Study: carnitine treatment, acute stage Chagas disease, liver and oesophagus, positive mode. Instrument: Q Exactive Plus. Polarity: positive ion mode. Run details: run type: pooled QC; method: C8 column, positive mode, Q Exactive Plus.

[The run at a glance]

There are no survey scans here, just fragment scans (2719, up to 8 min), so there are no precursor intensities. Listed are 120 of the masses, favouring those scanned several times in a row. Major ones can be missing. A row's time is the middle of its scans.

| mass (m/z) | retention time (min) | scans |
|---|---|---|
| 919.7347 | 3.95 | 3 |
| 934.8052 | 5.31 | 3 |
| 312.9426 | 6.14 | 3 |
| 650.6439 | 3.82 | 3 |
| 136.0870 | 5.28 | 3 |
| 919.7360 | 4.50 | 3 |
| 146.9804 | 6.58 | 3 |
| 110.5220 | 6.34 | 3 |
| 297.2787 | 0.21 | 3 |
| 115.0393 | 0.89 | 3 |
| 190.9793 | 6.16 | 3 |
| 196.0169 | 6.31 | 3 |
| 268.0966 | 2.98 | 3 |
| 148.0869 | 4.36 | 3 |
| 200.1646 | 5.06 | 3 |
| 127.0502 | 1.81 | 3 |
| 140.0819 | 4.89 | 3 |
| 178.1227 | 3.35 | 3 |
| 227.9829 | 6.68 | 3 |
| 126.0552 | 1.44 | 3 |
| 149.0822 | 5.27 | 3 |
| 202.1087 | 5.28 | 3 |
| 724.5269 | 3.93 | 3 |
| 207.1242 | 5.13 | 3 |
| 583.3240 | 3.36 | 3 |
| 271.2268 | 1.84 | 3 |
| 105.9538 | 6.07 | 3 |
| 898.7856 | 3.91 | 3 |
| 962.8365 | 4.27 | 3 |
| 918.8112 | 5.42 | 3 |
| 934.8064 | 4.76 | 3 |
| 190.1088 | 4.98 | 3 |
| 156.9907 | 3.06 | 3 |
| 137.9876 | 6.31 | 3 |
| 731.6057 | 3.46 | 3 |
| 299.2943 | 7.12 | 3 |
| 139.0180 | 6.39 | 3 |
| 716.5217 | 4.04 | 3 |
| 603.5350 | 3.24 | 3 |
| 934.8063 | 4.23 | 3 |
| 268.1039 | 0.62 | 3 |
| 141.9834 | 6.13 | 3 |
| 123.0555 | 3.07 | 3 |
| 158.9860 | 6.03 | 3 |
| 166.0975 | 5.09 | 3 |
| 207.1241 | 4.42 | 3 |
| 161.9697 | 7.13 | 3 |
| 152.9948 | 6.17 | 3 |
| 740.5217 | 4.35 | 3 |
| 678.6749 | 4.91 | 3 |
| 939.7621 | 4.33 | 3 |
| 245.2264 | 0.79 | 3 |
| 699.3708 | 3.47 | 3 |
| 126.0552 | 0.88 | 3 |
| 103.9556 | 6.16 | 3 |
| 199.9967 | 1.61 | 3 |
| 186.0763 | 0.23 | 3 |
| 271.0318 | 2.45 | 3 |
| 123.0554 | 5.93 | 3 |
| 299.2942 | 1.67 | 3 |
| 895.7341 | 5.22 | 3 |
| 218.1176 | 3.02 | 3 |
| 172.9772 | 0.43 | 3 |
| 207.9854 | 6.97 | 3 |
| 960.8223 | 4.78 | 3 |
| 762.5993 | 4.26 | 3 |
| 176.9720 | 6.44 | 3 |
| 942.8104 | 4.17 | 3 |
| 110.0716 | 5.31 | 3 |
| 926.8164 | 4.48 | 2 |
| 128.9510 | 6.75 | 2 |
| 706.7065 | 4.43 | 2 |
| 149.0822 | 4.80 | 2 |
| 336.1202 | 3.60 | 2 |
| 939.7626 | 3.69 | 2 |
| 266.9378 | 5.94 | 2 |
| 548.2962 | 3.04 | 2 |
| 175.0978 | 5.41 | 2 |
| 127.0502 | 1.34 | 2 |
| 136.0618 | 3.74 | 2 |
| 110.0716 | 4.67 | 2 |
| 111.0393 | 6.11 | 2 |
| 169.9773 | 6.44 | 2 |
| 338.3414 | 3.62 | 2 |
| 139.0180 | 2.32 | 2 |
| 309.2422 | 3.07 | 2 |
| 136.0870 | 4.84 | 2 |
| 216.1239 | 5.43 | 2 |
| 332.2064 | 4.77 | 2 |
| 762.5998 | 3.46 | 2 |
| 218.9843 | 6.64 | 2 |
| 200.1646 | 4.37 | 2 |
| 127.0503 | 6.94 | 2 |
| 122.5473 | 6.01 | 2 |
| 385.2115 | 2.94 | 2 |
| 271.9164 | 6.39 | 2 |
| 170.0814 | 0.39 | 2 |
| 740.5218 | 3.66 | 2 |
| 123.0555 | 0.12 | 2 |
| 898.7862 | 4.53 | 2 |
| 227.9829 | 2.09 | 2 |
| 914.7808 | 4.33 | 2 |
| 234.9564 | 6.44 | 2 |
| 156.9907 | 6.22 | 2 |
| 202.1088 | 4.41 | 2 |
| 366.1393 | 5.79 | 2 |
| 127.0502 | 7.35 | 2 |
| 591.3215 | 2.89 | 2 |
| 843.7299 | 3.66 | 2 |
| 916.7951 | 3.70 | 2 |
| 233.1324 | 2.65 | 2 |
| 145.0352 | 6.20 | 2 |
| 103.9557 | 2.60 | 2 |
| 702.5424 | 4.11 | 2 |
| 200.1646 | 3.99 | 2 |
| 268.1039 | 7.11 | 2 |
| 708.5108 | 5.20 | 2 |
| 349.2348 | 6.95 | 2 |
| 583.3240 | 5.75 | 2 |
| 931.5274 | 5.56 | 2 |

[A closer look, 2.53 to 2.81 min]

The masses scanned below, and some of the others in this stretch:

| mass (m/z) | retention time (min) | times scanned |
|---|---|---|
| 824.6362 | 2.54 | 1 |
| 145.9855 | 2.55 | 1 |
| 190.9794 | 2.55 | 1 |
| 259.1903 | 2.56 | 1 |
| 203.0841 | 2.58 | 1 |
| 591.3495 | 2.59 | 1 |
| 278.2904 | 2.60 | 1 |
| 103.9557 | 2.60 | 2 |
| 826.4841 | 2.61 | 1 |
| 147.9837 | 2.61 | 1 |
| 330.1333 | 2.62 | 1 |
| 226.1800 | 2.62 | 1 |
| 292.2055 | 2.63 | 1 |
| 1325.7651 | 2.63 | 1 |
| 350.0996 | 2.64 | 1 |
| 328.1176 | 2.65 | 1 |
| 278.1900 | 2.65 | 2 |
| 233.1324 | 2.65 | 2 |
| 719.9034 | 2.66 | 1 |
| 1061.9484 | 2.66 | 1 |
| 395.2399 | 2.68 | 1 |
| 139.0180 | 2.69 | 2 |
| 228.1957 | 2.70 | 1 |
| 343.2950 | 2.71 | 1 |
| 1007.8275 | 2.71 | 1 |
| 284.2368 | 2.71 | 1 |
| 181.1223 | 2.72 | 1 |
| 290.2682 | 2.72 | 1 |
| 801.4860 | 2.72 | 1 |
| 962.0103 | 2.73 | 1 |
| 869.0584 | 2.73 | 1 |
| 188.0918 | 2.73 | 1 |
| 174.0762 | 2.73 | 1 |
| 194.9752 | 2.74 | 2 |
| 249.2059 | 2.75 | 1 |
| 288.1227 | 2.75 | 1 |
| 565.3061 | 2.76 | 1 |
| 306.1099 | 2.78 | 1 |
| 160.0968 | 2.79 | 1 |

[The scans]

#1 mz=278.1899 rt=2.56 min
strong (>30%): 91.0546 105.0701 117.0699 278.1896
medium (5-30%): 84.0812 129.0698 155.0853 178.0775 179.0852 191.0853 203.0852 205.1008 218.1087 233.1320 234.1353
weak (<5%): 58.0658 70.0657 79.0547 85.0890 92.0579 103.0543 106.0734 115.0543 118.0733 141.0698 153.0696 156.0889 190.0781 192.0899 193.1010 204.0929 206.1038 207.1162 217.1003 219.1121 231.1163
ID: Ion formula C20H24N+; adduct and structure open. Estimated probability 1.00. Class: Dibenzocycloheptenes.

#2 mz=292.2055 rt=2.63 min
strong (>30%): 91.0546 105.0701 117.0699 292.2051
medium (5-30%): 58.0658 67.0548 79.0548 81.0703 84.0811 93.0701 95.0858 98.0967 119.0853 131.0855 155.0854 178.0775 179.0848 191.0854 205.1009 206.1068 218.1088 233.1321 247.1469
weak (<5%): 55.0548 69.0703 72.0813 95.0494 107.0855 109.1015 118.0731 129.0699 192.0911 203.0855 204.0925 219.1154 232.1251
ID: Ion C21H26N+, likely [M+H]+ of C21H25N; structure open. Estimated probability 0.92. Class: Dibenzocycloheptenes.

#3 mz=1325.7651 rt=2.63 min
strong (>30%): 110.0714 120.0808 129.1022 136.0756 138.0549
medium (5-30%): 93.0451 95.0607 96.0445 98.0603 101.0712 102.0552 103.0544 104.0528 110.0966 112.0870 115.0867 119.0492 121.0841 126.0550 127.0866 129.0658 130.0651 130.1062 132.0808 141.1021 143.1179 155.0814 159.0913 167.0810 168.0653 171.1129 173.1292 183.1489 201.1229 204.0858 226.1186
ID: By mass alone: 138.0549 C7H8NO2+, 136.0756 C8H10NO+, 129.1022 C6H13N2O+, 120.0808 C8H10N+, 110.0714 C5H8N3+. Commonly read as 136.0756 (tyrosine immonium), 120.0808 (phenylalanine immonium), 110.0714 (histidine immonium), though other structures fit.

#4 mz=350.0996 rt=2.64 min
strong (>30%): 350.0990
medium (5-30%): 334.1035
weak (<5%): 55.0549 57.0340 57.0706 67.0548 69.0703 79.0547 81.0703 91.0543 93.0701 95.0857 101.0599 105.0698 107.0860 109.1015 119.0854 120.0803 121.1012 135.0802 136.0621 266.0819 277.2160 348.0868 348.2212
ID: Ion C18H17NNaO5+, likely [M+Na]+ of C18H17NO5; structure open. Another ion of the same compound would help confirm this. Estimated probability 0.86.

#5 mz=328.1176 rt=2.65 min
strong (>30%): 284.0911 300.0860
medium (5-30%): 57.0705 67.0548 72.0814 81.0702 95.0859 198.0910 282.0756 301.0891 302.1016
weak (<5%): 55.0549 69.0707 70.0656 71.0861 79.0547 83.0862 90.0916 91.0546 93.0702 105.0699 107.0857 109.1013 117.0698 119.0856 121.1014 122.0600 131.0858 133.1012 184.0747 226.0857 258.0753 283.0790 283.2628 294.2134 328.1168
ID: Appears at about the same time as scan 4, and together they fit one molecule, C18H17NO5, as [M+Na]+ there and [M+H]+ here. So this ion is probably C18H18NO5+.

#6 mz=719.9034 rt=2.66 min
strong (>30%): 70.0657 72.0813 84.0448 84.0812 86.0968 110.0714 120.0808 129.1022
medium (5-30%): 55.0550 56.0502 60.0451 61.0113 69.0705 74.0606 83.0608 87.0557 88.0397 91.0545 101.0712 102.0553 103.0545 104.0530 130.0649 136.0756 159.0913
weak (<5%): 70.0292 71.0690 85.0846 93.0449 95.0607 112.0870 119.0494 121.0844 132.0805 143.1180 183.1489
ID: By mass alone: 129.1022 C6H13N2O+, 86.0968 C5H12N+, 84.0812 C5H10N+, 84.0448 C4H6NO+, 70.0657 C4H8N+. Commonly read as 84.0812 (lysine or pipecolate immonium), 84.0448 (glutamate or glutamine fragment), 70.0657 (proline immonium), though other structures fit.

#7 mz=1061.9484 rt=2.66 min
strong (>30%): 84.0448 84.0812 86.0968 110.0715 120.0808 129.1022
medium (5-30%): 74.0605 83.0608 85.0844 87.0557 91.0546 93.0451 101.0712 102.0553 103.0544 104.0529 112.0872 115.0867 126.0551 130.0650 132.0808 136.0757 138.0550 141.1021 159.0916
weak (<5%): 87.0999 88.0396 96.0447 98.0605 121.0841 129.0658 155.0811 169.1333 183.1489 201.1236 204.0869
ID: By mass alone: 129.1022 C6H13N2O+, 120.0808 C8H10N+, 110.0715 C5H8N3+, 86.0968 C5H12N+, 84.0812 C5H10N+. Commonly read as 120.0808 (phenylalanine immonium), 110.0715 (histidine immonium), 86.0968 (leucine or isoleucine immonium), though other structures fit.

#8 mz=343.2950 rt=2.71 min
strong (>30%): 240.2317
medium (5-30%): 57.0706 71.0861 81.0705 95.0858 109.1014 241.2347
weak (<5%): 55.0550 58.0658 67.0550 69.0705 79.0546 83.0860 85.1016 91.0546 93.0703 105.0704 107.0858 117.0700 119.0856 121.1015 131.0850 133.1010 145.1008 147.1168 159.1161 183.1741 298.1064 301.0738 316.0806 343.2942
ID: Ion formula C19H39N2O3+; adduct and structure open.

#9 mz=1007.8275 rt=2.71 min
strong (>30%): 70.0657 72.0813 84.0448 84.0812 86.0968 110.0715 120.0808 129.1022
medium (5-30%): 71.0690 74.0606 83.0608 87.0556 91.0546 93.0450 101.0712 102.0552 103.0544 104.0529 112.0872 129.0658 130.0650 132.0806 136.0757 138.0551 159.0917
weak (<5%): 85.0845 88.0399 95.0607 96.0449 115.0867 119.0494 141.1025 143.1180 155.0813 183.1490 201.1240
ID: By mass alone: 129.1022 C6H13N2O+, 110.0715 C5H8N3+, 86.0968 C5H12N+, 84.0812 C5H10N+, 70.0657 C4H8N+. Commonly read as 110.0715 (histidine immonium), 86.0968 (leucine or isoleucine immonium), 84.0812 (lysine or pipecolate immonium), though other structures fit.

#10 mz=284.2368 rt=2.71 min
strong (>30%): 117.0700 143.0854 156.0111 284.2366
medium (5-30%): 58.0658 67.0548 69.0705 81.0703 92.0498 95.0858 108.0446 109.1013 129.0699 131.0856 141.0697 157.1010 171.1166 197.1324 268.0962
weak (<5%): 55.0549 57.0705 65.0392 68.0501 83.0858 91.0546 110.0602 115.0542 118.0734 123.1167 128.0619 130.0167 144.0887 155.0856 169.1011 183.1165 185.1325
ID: Ion C20H30N+, likely [M+H]+ of C20H29N; structure open. Estimated probability 0.85.
Structure candidates for C20H29N [M+H]+, most likely first:
  CN(C)CCC=C1c2ccccc2CCC2CCCCC12 (0.28)
  other (0.72)

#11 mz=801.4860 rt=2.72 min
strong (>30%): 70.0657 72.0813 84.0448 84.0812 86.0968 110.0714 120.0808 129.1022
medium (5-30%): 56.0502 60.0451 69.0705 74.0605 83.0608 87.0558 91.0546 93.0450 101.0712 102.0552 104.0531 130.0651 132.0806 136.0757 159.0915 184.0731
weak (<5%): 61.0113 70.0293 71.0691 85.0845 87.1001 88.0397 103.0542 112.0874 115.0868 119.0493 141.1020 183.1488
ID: By mass alone: 129.1022 C6H13N2O+, 110.0714 C5H8N3+, 86.0968 C5H12N+, 84.0812 C5H10N+, 70.0657 C4H8N+. Commonly read as 110.0714 (histidine immonium), 84.0812 (lysine or pipecolate immonium), 70.0657 (proline immonium), though other structures fit.

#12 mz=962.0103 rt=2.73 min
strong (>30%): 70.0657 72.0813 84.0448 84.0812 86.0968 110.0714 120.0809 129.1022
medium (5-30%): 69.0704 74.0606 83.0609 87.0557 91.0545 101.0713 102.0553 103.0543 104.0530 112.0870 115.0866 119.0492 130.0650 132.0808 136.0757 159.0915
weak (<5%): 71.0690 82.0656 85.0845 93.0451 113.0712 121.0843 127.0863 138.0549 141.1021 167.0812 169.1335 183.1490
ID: By mass alone: 129.1022 C6H13N2O+, 86.0968 C5H12N+, 84.0812 C5H10N+, 84.0448 C4H6NO+, 70.0657 C4H8N+. Commonly read as 84.0812 (lysine or pipecolate immonium), 84.0448 (glutamate or glutamine fragment), 70.0657 (proline immonium), though other structures fit.

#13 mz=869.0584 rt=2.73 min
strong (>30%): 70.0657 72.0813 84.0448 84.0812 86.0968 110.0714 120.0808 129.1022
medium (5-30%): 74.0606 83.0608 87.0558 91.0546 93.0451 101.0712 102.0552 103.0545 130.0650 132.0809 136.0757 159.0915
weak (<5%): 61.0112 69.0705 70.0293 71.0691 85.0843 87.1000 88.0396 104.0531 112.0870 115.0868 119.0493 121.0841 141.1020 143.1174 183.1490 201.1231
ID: By mass alone: 129.1022 C6H13N2O+, 110.0714 C5H8N3+, 86.0968 C5H12N+, 84.0812 C5H10N+, 70.0657 C4H8N+. Commonly read as 110.0714 (histidine immonium), 84.0812 (lysine or pipecolate immonium), 70.0657 (proline immonium), though other structures fit.

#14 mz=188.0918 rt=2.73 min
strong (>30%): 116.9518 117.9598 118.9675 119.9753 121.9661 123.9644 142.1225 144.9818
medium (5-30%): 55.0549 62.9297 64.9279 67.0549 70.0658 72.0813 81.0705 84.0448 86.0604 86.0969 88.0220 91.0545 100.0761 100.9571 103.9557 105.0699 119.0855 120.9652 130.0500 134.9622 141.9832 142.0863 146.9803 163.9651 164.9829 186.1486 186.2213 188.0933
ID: Tentative composition C8H14NO4+. This spectrum alone may not be enough to confirm it. Much of the strong signal is not assigned to this ion.

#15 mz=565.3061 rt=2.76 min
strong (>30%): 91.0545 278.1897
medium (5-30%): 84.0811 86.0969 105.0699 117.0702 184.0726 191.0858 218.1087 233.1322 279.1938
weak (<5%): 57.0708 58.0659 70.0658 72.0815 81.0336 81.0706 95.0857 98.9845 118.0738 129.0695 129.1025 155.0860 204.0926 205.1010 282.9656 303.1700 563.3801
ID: By mass alone: 117.0702 C9H9+, 105.0699 C8H9+, 91.0545 C7H7+, 86.0969 C5H12N+, 84.0811 C5H10N+. Commonly read as 91.0545 (benzyl or tropylium), though other structures fit.

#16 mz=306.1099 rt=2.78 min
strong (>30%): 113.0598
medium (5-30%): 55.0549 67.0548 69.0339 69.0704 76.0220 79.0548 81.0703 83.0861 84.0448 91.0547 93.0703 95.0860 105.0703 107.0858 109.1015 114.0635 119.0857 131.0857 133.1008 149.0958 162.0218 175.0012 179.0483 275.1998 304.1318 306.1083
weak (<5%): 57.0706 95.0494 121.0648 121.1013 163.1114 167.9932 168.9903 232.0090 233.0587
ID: Ranked ion formulas (unconfirmed): C12H21NO6P+, score 0.54. By mass alone: 113.0598 C6H9O2+, 95.0860 C7H11+, 93.0703 C7H9+, 91.0547 C7H7+, 67.0548 C5H7+.

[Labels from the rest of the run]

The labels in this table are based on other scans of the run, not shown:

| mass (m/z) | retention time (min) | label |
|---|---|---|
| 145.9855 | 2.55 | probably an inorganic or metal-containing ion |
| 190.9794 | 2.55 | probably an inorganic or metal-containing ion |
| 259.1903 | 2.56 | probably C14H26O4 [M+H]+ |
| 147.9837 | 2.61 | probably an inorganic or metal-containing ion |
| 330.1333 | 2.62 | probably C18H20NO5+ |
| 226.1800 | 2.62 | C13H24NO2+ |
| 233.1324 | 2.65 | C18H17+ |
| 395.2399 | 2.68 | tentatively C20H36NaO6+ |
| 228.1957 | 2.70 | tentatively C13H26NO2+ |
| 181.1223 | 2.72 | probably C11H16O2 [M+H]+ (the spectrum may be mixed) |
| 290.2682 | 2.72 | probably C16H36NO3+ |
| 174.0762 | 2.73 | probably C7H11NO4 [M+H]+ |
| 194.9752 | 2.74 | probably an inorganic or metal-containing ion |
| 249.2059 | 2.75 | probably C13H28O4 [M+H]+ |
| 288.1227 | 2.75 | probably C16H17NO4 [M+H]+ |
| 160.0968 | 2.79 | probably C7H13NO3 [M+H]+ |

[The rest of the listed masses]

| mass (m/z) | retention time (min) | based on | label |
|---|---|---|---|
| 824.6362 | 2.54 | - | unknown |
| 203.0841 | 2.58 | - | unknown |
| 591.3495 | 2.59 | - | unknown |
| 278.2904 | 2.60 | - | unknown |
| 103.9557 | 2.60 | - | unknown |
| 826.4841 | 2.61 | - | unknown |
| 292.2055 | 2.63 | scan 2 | probably C21H25N [M+H]+ |
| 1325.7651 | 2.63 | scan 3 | unknown |
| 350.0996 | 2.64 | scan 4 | probably C18H17NO5 [M+Na]+ |
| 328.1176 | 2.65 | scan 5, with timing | probably [M+H]+ of the molecule that gives 350.0996 (C18H17NO5) |
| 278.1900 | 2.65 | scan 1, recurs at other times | C20H24N+ (perhaps background, or a peak's tail) |
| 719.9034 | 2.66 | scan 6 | unknown |
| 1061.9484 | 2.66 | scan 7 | unknown |
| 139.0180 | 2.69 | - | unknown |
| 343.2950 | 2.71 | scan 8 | probably C19H39N2O3+ |
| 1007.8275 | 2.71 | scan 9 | unknown |
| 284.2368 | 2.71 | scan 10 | probably C20H29N [M+H]+ |
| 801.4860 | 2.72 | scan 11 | unknown |
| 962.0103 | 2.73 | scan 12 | unknown |
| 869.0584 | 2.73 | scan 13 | unknown |
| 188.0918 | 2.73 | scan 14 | tentatively C8H14NO4+ (the spectrum may be mixed) |
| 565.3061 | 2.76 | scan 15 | unknown |
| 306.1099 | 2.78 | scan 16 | unknown |

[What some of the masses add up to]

- At 2.64 min, 2 masses probably come from one molecule, C18H17NO5: 350.0996 [M+Na]+ and 328.1176 [M+H]+.